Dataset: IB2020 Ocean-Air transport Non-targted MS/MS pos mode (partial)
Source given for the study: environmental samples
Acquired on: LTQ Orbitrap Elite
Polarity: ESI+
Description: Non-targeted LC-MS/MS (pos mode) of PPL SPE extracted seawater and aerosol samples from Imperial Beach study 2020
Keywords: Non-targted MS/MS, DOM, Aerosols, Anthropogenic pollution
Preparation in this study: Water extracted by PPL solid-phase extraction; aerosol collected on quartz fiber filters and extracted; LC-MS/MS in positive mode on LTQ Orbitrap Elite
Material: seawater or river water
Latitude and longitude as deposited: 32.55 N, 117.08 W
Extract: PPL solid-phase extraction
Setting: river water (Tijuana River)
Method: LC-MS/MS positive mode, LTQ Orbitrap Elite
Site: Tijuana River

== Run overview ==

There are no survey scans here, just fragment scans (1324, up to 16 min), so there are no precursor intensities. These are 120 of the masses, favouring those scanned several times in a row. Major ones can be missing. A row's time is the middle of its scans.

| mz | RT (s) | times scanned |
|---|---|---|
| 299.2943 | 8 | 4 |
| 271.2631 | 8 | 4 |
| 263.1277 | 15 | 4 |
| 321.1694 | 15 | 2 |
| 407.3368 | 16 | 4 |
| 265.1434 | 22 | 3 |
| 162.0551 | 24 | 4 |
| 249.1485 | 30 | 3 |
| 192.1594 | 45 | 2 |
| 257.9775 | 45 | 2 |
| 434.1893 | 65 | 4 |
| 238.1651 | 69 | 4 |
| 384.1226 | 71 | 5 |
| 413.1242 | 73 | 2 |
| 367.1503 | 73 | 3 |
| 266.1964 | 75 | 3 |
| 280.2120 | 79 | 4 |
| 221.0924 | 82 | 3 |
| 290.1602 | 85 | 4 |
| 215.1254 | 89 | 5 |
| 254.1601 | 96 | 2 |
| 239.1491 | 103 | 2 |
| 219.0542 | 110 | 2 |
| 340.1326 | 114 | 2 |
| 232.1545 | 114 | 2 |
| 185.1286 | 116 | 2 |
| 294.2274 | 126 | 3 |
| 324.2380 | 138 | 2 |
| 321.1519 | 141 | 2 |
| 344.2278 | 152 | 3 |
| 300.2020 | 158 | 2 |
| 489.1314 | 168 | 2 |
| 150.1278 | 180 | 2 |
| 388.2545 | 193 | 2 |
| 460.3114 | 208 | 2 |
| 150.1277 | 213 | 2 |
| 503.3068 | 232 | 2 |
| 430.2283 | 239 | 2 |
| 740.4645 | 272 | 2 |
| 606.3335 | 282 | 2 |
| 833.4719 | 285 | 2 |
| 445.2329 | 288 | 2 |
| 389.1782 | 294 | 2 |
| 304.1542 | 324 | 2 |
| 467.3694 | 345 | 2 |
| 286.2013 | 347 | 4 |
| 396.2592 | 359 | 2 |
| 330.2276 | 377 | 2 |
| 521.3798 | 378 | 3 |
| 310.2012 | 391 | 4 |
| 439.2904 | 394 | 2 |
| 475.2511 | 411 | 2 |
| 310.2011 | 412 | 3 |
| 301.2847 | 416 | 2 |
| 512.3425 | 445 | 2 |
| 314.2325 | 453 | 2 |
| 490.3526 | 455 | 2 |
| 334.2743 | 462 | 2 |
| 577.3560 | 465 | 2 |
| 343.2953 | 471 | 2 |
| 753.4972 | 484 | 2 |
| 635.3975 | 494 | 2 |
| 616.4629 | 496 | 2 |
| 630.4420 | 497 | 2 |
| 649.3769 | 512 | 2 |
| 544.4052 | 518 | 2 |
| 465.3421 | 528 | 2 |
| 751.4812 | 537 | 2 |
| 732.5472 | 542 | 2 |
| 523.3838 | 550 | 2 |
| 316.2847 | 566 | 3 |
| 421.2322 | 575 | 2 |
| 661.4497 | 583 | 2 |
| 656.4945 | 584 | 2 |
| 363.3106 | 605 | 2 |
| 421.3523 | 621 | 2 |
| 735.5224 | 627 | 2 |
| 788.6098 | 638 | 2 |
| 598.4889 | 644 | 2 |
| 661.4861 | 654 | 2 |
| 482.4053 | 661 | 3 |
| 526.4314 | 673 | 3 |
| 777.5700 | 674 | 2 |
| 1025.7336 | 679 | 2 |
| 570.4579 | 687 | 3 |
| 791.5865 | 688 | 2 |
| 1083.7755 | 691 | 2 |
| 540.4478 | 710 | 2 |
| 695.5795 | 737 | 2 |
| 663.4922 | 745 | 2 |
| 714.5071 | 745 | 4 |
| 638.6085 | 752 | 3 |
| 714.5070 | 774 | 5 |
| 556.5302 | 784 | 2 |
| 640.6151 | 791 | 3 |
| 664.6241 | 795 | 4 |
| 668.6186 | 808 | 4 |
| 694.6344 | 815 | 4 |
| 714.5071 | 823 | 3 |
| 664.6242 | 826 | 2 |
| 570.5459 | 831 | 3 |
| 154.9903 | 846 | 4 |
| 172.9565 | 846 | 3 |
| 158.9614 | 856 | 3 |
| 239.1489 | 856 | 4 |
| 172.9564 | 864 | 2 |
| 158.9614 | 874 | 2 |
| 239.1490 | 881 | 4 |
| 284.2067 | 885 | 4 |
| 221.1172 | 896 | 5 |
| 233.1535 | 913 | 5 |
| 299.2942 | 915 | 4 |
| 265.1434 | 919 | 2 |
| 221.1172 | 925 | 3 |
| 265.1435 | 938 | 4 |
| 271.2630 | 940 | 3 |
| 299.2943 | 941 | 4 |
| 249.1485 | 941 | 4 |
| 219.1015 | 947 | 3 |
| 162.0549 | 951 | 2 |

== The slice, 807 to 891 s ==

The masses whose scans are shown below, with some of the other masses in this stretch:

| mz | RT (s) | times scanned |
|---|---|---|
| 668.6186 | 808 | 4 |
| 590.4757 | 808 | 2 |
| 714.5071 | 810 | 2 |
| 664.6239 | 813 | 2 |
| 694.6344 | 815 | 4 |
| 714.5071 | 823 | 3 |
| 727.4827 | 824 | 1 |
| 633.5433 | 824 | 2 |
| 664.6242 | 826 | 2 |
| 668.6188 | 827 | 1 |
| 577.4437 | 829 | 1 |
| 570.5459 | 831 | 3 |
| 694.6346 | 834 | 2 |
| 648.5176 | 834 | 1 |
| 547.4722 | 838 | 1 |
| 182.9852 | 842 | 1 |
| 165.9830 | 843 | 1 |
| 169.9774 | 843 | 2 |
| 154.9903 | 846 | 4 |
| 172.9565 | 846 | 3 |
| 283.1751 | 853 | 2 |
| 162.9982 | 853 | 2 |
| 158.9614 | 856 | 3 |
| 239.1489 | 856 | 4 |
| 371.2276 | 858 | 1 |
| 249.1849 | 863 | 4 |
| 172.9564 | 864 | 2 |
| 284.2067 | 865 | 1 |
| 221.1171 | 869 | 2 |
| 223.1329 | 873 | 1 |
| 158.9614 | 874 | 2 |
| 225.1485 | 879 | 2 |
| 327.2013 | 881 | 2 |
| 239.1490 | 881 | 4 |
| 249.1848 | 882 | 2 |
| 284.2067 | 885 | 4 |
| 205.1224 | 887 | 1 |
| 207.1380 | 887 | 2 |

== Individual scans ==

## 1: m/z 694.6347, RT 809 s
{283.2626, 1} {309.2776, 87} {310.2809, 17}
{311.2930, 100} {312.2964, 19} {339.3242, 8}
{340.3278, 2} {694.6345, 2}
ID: Best ion formula, uncertain: C43H84NO5+.
Chance of each structure for C43H84NO5 [M]+: CCCCCCCCC=CCCCCCCCC(=O)OCC[N+](C)(CCO)CCOC(=O)CCCCCCCCCCCCCCCCC (48%) | not listed (52%)
Peak assignments: 309.2776 C20H37O2+ | 311.2930 C20H39O2+ | 339.3242 C22H43O2+ | 694.6345 precursor

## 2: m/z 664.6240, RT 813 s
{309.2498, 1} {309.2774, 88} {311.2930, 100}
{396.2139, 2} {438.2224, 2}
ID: Best ion formula, uncertain: C42H82NO4+.
Peak assignments: 309.2774 C20H37O2+ | 311.2930 C20H39O2+

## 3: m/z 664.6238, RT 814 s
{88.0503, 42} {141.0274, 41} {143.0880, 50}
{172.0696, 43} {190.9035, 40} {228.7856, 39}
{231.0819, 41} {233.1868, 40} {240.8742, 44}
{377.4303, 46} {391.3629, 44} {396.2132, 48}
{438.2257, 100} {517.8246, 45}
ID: Best ion formula, uncertain: C42H82NO4+. This scan alone may not settle the call.

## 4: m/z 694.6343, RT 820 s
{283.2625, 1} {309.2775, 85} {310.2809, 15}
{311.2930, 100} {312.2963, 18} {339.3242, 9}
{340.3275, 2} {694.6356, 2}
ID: Best ion formula, uncertain: C43H84NO5+.
Chance of each structure for C43H84NO5 [M]+: CCCCCCCCC=CCCCCCCCC(=O)OCC[N+](C)(CCO)CCOC(=O)CCCCCCCCCCCCCCCCC (48%) | not listed (52%)
Peak assignments: 309.2775 C20H37O2+ | 311.2930 C20H39O2+ | 339.3242 C22H43O2+ | 694.6356 precursor

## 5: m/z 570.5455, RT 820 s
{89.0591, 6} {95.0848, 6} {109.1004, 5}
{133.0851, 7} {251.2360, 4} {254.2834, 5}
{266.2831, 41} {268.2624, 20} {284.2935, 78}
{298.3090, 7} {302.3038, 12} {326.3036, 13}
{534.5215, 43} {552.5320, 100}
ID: Likely formula C35H71NO4 ([M+H]+, ion C35H72NO4+).
Peak assignments: 95.0848 C7H11+ | 109.1004 C8H13+ | 251.2360 C17H31O+ | 254.2834 C17H36N+ | 266.2831 C18H36N+ | 268.2624 C17H34NO+ | 284.2935 C18H38NO+ | 298.3090 C19H40NO+ | 302.3038 C18H40NO2+ | 326.3036 C20H40NO2+ | 534.5215 C35H68NO2+ (2 H2O lost) | 552.5320 C35H70NO3+ (H2O lost)

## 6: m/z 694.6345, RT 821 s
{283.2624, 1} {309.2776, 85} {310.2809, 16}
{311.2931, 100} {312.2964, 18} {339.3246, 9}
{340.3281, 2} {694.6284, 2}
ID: Best ion formula, uncertain: C43H84NO5+.
Chance of each structure for C43H84NO5 [M]+: CCCCCCCCC=CCCCCCCCC(=O)OCC[N+](C)(CCO)CCOC(=O)CCCCCCCCCCCCCCCCC (48%) | not listed (52%)
Peak assignments: 309.2776 C20H37O2+ | 311.2931 C20H39O2+ | 339.3246 C22H43O2+ | 694.6284 precursor

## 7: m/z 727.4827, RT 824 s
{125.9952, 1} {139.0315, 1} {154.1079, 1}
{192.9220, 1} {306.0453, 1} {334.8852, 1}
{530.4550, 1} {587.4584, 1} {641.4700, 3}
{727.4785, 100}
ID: Best ion formula, uncertain: C45H69NaO4P+. This ion alone may not settle the call.

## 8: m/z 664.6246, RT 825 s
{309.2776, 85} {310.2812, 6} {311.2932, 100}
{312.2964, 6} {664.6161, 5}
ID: Best ion formula, uncertain: C42H82NO4+. This scan alone may not settle the call.
Peak assignments: 309.2776 C20H37O2+ | 311.2932 C20H39O2+ | 664.6161 precursor

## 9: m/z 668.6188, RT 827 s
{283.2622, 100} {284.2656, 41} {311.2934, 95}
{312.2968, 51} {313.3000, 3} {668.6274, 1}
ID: Best ion formula, uncertain: C41H82NO5+.
Peak assignments: 283.2622 C18H35O2+ | 311.2934 C20H39O2+

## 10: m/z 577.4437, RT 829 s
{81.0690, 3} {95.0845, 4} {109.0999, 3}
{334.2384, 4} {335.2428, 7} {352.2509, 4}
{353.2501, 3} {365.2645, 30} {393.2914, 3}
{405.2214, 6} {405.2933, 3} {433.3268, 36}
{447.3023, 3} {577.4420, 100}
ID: Likely formula C33H62O6 ([M+Na]+, ion C33H62NaO6+). Likely class: Glycerolipids.
Peak assignments: 81.0690 C6H9+ | 95.0845 C7H11+ | 109.0999 C8H13+ | 365.2645 C20H38NaO4+ | 433.3268 C25H46NaO4+ | 577.4420 precursor

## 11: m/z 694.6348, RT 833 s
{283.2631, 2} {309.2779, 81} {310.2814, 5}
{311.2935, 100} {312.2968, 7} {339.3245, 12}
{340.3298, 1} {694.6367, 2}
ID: Best ion formula, uncertain: C43H84NO5+.
Peak assignments: 309.2779 C20H37O2+ | 311.2935 C20H39O2+ | 339.3245 C22H43O2+ | 694.6367 precursor

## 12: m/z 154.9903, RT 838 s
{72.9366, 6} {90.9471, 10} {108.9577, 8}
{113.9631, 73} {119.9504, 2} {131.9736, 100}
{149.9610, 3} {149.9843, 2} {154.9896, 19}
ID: Reads as inorganic or metal-containing ion.

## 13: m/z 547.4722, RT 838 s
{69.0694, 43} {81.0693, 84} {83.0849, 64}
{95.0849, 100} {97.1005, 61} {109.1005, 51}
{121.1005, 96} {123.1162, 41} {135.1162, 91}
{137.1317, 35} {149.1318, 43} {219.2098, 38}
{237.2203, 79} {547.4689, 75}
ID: The ion is C35H63O4+.
Peak assignments: 69.0694 C5H9+ | 81.0693 C6H9+ | 83.0849 C6H11+ | 95.0849 C7H11+ | 97.1005 C7H13+ | 109.1005 C8H13+ | 121.1005 C9H13+ | 123.1162 C9H15+ | 135.1162 C10H15+ | 137.1317 C10H17+ | 149.1318 C11H17+ | 219.2098 C16H27+ | 237.2203 C16H29O+ | 547.4689 precursor

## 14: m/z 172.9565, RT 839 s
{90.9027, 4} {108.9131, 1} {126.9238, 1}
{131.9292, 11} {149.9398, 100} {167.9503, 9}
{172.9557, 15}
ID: Reads as inorganic or metal-containing ion.

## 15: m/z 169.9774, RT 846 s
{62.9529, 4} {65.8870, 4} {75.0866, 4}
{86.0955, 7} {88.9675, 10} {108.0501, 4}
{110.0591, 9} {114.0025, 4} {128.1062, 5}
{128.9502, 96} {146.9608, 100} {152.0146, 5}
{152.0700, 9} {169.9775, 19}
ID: Reads as inorganic or metal-containing ion.

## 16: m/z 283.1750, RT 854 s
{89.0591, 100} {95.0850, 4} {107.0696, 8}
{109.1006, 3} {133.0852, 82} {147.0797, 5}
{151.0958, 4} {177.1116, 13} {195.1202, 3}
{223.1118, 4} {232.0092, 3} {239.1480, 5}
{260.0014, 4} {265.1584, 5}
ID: Level 3: C12H26O7 | [M+H]+ | Hexaethylene glycol or isomer | OCCOCCOCCOCCOCCOCCO.
Peak assignments: 89.0591 C4H9O2+ | 133.0852 C6H13O3+ | 151.0958 C6H15O4+ | 177.1116 C8H17O4+ | 239.1480 C10H23O6+ (C2H4O lost)

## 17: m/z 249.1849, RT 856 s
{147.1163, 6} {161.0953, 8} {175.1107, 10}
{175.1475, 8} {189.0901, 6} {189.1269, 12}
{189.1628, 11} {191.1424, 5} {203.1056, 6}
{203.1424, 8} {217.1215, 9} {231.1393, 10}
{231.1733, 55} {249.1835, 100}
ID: The ion is C16H25O2+.
Peak assignments: 147.1163 C11H15+ | 161.0953 C11H13O+ (C5H12O lost) | 175.1107 C12H15O+ (C4H10O lost) | 175.1475 C13H19+ (C3H6O2 lost) | 189.1269 C13H17O+ (C3H8O lost) | 189.1628 C14H21+ (C2H4O2 lost) | 191.1424 C13H19O+ (C3H6O lost) | 203.1424 C14H19O+ (C2H6O lost) | 231.1733 C16H23O+ (H2O lost) | 249.1835 precursor

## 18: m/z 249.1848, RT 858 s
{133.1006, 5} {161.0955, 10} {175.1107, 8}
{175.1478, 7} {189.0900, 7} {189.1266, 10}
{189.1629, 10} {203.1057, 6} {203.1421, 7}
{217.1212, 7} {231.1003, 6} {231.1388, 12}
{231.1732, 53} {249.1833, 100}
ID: The ion is C16H25O2+.
Peak assignments: 133.1006 C10H13+ | 161.0955 C11H13O+ (C5H12O lost) | 175.1107 C12H15O+ (C4H10O lost) | 175.1478 C13H19+ (C3H6O2 lost) | 189.1266 C13H17O+ (C3H8O lost) | 189.1629 C14H21+ (C2H4O2 lost) | 203.1421 C14H19O+ (C2H6O lost) | 231.1732 C16H23O+ (H2O lost) | 249.1833 precursor

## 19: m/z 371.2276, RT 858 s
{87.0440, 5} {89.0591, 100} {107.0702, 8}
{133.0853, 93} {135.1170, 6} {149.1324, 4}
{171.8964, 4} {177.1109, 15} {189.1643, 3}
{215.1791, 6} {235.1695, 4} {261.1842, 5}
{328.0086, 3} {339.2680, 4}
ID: Octaethylene glycol, OCCOCCOCCOCCOCCOCCOCCOCCO or a close isomer (C16H34O9, [M+H]+). Likely class: Organooxygen compounds.
Chance of each structure for C16H34O9 [M+H]+: Octaethylene glycol, OCCOCCOCCOCCOCCOCCOCCOCCO (45%) | not listed (55%)
Peak assignments: 87.0440 C4H7O2+ | 89.0591 C4H9O2+ | 107.0702 C4H11O3+ | 133.0853 C6H13O3+ | 135.1170 C10H15+ | 149.1324 C11H17+ | 177.1109 C8H17O4+

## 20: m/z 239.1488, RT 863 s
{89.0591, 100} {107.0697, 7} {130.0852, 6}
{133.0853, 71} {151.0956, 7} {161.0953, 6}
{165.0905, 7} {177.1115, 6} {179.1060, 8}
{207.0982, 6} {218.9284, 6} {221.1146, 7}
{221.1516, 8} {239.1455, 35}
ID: The ion is C10H23O6+. Possibly formed in the source.
Peak assignments: 89.0591 C4H9O2+ | 107.0697 C4H11O3+ | 133.0853 C6H13O3+ | 151.0956 C6H15O4+ (C4H8O2 lost) | 177.1115 C8H17O4+ (C2H6O2 lost) | 239.1455 precursor

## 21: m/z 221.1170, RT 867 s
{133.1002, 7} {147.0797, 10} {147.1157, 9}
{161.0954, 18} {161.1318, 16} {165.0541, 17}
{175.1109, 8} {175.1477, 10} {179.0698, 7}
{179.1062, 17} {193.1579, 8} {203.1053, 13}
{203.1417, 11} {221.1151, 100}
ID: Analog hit: Terrecyclic Acid | C=C1C(=O)CC2C3CCC(C(=O)O)C12CC3(C)C | [M+H]+ | delta -28.0313 | -C2H4. Formula C13H16O3, [M+H]+. Treat the relationship as a lead only.
Peak assignments: 133.1002 C10H13+ (C3H4O3 lost) | 147.0797 C10H11O+ (C3H6O2 lost) | 147.1157 C11H15+ (C2H2O3 lost) | 161.0954 C11H13O+ (C2H4O2 lost) | 165.0541 C9H9O3+ (C4H8 lost) | 175.1109 C12H15O+ (CH2O2 lost) | 179.0698 C10H11O3+ (C3H6 lost) | 179.1062 C11H15O2+ (C2H2O lost) | 203.1053 C13H15O2+ (H2O lost) | 221.1151 precursor

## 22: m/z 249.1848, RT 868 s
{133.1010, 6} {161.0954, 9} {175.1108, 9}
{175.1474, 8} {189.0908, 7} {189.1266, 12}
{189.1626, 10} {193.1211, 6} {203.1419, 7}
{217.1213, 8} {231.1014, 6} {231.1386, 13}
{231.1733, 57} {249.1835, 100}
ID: The ion is C16H25O2+.
Peak assignments: 133.1010 C10H13+ | 161.0954 C11H13O+ (C5H12O lost) | 175.1108 C12H15O+ (C4H10O lost) | 175.1474 C13H19+ (C3H6O2 lost) | 189.1266 C13H17O+ (C3H8O lost) | 189.1626 C14H21+ (C2H4O2 lost) | 193.1211 C12H17O2+ (C4H8 lost) | 203.1419 C14H19O+ (C2H6O lost) | 231.1733 C16H23O+ (H2O lost) | 249.1835 precursor

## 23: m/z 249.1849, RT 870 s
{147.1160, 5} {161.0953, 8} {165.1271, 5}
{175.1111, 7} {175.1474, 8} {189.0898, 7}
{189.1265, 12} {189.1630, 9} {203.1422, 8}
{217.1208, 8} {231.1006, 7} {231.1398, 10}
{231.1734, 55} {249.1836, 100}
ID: The ion is C16H25O2+.
Peak assignments: 147.1160 C11H15+ | 161.0953 C11H13O+ (C5H12O lost) | 165.1271 C11H17O+ (C5H8O lost) | 175.1111 C12H15O+ (C4H10O lost) | 175.1474 C13H19+ (C3H6O2 lost) | 189.1265 C13H17O+ (C3H8O lost) | 189.1630 C14H21+ (C2H4O2 lost) | 203.1422 C14H19O+ (C2H6O lost) | 231.1734 C16H23O+ (H2O lost) | 249.1836 precursor

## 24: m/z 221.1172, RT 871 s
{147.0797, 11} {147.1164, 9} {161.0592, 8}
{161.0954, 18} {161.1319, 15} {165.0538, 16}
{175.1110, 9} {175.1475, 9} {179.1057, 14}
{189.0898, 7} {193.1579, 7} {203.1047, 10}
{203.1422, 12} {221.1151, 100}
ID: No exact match. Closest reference: Terrecyclic Acid, C=C1C(=O)CC2C3CCC(C(=O)O)C12CC3(C)C ([M+H]+ 249.1485), shifted by -28.0313 (-C2H4). Formula C13H16O3, [M+H]+. Treat the relationship as a lead only.
Peak assignments: 147.0797 C10H11O+ (C3H6O2 lost) | 147.1164 C11H15+ (C2H2O3 lost) | 161.0954 C11H13O+ (C2H4O2 lost) | 165.0538 C9H9O3+ (C4H8 lost) | 175.1110 C12H15O+ (CH2O2 lost) | 179.1057 C11H15O2+ (C2H2O lost) | 221.1151 precursor

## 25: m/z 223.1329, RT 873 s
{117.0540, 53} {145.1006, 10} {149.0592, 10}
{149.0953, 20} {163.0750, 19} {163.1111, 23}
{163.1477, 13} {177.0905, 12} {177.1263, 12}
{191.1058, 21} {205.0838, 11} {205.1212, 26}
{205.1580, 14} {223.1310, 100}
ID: The ion is C13H19O3+.
Peak assignments: 117.0540 C5H9O3+ | 145.1006 C11H13+ (C2H6O3 lost) | 149.0592 C9H9O2+ (C4H10O lost) | 149.0953 C10H13O+ (C3H6O2 lost) | 163.0750 C10H11O2+ (C3H8O lost) | 163.1111 C11H15O+ (C2H4O2 lost) | 177.0905 C11H13O2+ (C2H6O lost) | 177.1263 C12H17O+ (CH2O2 lost) | 191.1058 C12H15O2+ (CH4O lost) | 205.1212 C13H17O2+ (H2O lost) | 223.1310 precursor

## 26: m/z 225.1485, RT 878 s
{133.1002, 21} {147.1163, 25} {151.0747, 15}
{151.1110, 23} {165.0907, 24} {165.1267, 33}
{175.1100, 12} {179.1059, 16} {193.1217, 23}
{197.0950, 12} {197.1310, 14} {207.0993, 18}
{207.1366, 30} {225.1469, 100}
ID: The ion is C13H21O3+.
Peak assignments: 133.1002 C10H13+ (C3H8O3 lost) | 147.1163 C11H15+ (C2H6O3 lost) | 151.0747 C9H11O2+ (C4H10O lost) | 151.1110 C10H15O+ (C3H6O2 lost) | 165.0907 C10H13O2+ (C3H8O lost) | 165.1267 C11H17O+ (C2H4O2 lost) | 175.1100 C12H15O+ | 179.1059 C11H15O2+ (C2H6O lost) | 193.1217 C12H17O2+ (CH4O lost) | 207.1366 C13H19O2+ (H2O lost) | 225.1469 precursor

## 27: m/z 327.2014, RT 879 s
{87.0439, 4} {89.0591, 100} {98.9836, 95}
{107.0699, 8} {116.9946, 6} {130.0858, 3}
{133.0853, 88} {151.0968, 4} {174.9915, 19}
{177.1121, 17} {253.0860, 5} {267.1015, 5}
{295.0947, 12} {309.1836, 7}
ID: C14H30O8, seen as [M+H]+; assigned to heptaethylene glycol, OCCOCCOCCOCCOCCOCCOCCO.
Chance of each structure for C14H30O8 [M+H]+: heptaethylene glycol, OCCOCCOCCOCCOCCOCCOCCO (94%) | not listed (6%)
Peak assignments: 89.0591 C4H9O2+ (*CCOCCO) | 107.0699 C4H11O3+ (*OCCOCCO) | 133.0853 C6H13O3+ (*CCOCCOCCO) | 177.1121 C8H17O4+ (*CCOCCOCCOCCO)

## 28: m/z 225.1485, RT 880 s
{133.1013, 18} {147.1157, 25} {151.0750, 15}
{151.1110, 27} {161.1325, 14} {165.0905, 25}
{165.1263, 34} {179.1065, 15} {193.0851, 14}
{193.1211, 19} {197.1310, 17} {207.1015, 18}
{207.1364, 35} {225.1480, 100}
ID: The ion is C13H21O3+.
Peak assignments: 133.1013 C10H13+ (C3H8O3 lost) | 147.1157 C11H15+ (C2H6O3 lost) | 151.0750 C9H11O2+ (C4H10O lost) | 151.1110 C10H15O+ (C3H6O2 lost) | 161.1325 C12H17+ (CH2O2 + H2O lost) | 165.0905 C10H13O2+ (C3H8O lost) | 165.1263 C11H17O+ (C2H4O2 lost) | 179.1065 C11H15O2+ (C2H6O lost) | 193.1211 C12H17O2+ (CH4O lost) | 207.1364 C13H19O2+ (H2O lost) | 225.1480 precursor

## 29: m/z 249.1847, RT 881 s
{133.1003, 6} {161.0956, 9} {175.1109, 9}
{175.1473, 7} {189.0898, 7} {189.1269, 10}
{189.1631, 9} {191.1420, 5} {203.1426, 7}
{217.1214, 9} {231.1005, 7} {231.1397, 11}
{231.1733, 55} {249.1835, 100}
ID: The ion is C16H25O2+.
Peak assignments: 133.1003 C10H13+ | 161.0956 C11H13O+ (C5H12O lost) | 175.1109 C12H15O+ (C4H10O lost) | 175.1473 C13H19+ (C3H6O2 lost) | 189.1269 C13H17O+ (C3H8O lost) | 189.1631 C14H21+ (C2H4O2 lost) | 191.1420 C13H19O+ (C3H6O lost) | 203.1426 C14H19O+ (C2H6O lost) | 231.1733 C16H23O+ (H2O lost) | 249.1835 precursor

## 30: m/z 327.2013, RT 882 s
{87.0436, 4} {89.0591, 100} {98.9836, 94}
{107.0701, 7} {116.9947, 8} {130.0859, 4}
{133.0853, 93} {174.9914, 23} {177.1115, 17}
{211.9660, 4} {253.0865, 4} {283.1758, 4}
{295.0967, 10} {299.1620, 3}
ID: C14H30O8, seen as [M+H]+; assigned to heptaethylene glycol, OCCOCCOCCOCCOCCOCCOCCO.
Chance of each structure for C14H30O8 [M+H]+: heptaethylene glycol, OCCOCCOCCOCCOCCOCCOCCO (94%) | not listed (6%)
Peak assignments: 87.0436 C4H7O2+ | 89.0591 C4H9O2+ (*CCOCCO) | 107.0701 C4H11O3+ (*OCCOCCO) | 133.0853 C6H13O3+ (*CCOCCOCCO) | 177.1115 C8H17O4+ (*CCOCCOCCOCCO)

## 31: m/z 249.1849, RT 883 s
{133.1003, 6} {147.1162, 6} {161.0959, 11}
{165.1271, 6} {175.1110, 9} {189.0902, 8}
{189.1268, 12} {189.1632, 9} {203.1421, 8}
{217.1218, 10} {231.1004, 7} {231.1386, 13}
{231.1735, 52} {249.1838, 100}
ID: The ion is C16H25O2+.
Peak assignments: 133.1003 C10H13+ | 147.1162 C11H15+ | 161.0959 C11H13O+ (C5H12O lost) | 165.1271 C11H17O+ (C5H8O lost) | 175.1110 C12H15O+ (C4H10O lost) | 189.1268 C13H17O+ (C3H8O lost) | 189.1632 C14H21+ (C2H4O2 lost) | 203.1421 C14H19O+ (C2H6O lost) | 231.1735 C16H23O+ (H2O lost) | 249.1838 precursor

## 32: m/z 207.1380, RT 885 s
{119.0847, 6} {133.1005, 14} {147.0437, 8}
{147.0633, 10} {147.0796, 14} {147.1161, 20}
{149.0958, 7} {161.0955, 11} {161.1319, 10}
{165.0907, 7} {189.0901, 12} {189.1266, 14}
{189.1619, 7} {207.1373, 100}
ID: The ion is C13H19O2+.
Peak assignments: 119.0847 C9H11+ (C4H8O2 lost) | 133.1005 C10H13+ (C3H6O2 lost) | 147.0796 C10H11O+ (C3H8O lost) | 147.1161 C11H15+ (C2H4O2 lost) | 149.0958 C10H13O+ (C3H6O lost) | 161.0955 C11H13O+ (C2H6O lost) | 161.1319 C12H17+ (CH2O2 lost) | 165.0907 C10H13O2+ (C3H6 lost) | 189.1266 C13H17O+ (H2O lost) | 207.1373 precursor

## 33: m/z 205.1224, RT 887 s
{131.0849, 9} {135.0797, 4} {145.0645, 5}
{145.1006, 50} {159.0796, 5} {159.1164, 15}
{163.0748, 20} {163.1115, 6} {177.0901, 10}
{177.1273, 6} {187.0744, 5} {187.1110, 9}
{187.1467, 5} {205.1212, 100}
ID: The ion is C13H17O2+.
Peak assignments: 131.0849 C10H11+ (C3H6O2 lost) | 135.0797 C9H11O+ (C4H6O lost) | 145.0645 C10H9O+ (C3H8O lost) | 145.1006 C11H13+ (C2H4O2 lost) | 159.0796 C11H11O+ (C2H6O lost) | 159.1164 C12H15+ (CH2O2 lost) | 163.0748 C10H11O2+ (C3H6 lost) | 163.1115 C11H15O+ (C2H2O lost) | 177.0901 C11H13O2+ (C2H4 lost) | 177.1273 C12H17O+ (CO lost) | 187.1110 C13H15O+ (H2O lost) | 205.1212 precursor

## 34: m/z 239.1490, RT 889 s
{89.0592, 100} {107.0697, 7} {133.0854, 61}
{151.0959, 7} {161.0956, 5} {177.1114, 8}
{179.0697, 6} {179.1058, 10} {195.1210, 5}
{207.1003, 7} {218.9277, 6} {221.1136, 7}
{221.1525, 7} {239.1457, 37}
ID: The ion is C10H23O6+. Likely class: Organooxygen compounds. Possibly formed in the source.
Peak assignments: 89.0592 C4H9O2+ | 107.0697 C4H11O3+ | 133.0854 C6H13O3+ | 151.0959 C6H15O4+ (C4H8O2 lost) | 177.1114 C8H17O4+ (C2H6O2 lost) | 195.1210 C8H19O5+ (C2H4O lost) | 239.1457 precursor

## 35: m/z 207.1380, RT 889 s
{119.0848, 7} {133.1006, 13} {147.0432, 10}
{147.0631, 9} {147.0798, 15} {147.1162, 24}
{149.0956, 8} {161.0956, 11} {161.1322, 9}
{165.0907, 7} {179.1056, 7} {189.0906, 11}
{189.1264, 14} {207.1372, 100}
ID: The ion is C13H19O2+.
Peak assignments: 119.0848 C9H11+ (C4H8O2 lost) | 133.1006 C10H13+ (C3H6O2 lost) | 147.0798 C10H11O+ (C3H8O lost) | 147.1162 C11H15+ (C2H4O2 lost) | 149.0956 C10H13O+ (C3H6O lost) | 161.0956 C11H13O+ (C2H6O lost) | 161.1322 C12H17+ (CH2O2 lost) | 165.0907 C10H13O2+ (C3H6 lost) | 179.1056 C11H15O2+ (C2H4 lost) | 189.1264 C13H17O+ (H2O lost) | 207.1372 precursor

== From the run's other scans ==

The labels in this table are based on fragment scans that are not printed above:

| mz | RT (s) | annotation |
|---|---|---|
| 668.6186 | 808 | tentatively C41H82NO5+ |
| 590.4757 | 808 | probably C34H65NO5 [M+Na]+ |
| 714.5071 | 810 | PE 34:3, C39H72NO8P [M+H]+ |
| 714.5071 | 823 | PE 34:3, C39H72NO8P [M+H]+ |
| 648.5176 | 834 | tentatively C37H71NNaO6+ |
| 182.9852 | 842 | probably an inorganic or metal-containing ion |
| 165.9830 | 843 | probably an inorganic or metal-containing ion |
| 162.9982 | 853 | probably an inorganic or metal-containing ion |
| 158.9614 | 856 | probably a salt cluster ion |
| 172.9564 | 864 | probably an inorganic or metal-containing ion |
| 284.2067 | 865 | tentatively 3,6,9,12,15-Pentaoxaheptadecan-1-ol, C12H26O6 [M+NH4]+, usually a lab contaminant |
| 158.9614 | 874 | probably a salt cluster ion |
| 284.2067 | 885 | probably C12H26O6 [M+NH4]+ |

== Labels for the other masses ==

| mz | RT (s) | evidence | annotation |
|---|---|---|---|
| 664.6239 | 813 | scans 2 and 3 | tentatively C42H82NO4+ |
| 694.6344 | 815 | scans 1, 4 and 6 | tentatively C43H84NO5+ |
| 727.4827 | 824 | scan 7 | tentatively C45H69NaO4P+ |
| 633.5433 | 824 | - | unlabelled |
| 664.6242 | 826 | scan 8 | tentatively C42H82NO4+ |
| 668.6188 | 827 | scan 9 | tentatively C41H82NO5+ |
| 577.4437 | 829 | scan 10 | probably C33H62O6 [M+Na]+ |
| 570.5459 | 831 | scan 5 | probably C35H71NO4 [M+H]+ |
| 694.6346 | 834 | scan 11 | tentatively C43H84NO5+ |
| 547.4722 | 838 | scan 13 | C35H63O4+ |
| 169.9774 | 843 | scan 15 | probably an inorganic or metal-containing ion |
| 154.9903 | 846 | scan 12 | probably an inorganic or metal-containing ion |
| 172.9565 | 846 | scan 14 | probably an inorganic or metal-containing ion |
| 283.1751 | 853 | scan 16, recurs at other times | tentatively Hexaethylene glycol or an isomer, C12H26O7 [M+H]+, usually a lab contaminant (perhaps background, or a peak's tail) |
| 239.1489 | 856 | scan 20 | C10H23O6+ |
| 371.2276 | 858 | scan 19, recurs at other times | Octaethylene glycol or an isomer, C16H34O9 [M+H]+, usually a lab contaminant (perhaps background, or a peak's tail) |
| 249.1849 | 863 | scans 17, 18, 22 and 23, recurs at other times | C16H25O2+ (perhaps background, or a peak's tail) |
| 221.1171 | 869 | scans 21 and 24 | probably C13H16O3 [M+H]+ |
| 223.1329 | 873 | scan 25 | C13H19O3+ |
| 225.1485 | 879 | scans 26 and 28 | C13H21O3+ |
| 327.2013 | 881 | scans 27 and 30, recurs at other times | heptaethylene glycol, C14H30O8 [M+H]+, usually a lab contaminant (perhaps background, or a peak's tail) |
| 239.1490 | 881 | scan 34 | C10H23O6+ |
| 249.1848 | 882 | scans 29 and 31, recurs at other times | C16H25O2+ (perhaps background, or a peak's tail) |
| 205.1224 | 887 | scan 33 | C13H17O2+ |
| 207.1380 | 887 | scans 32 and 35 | C13H19O2+ |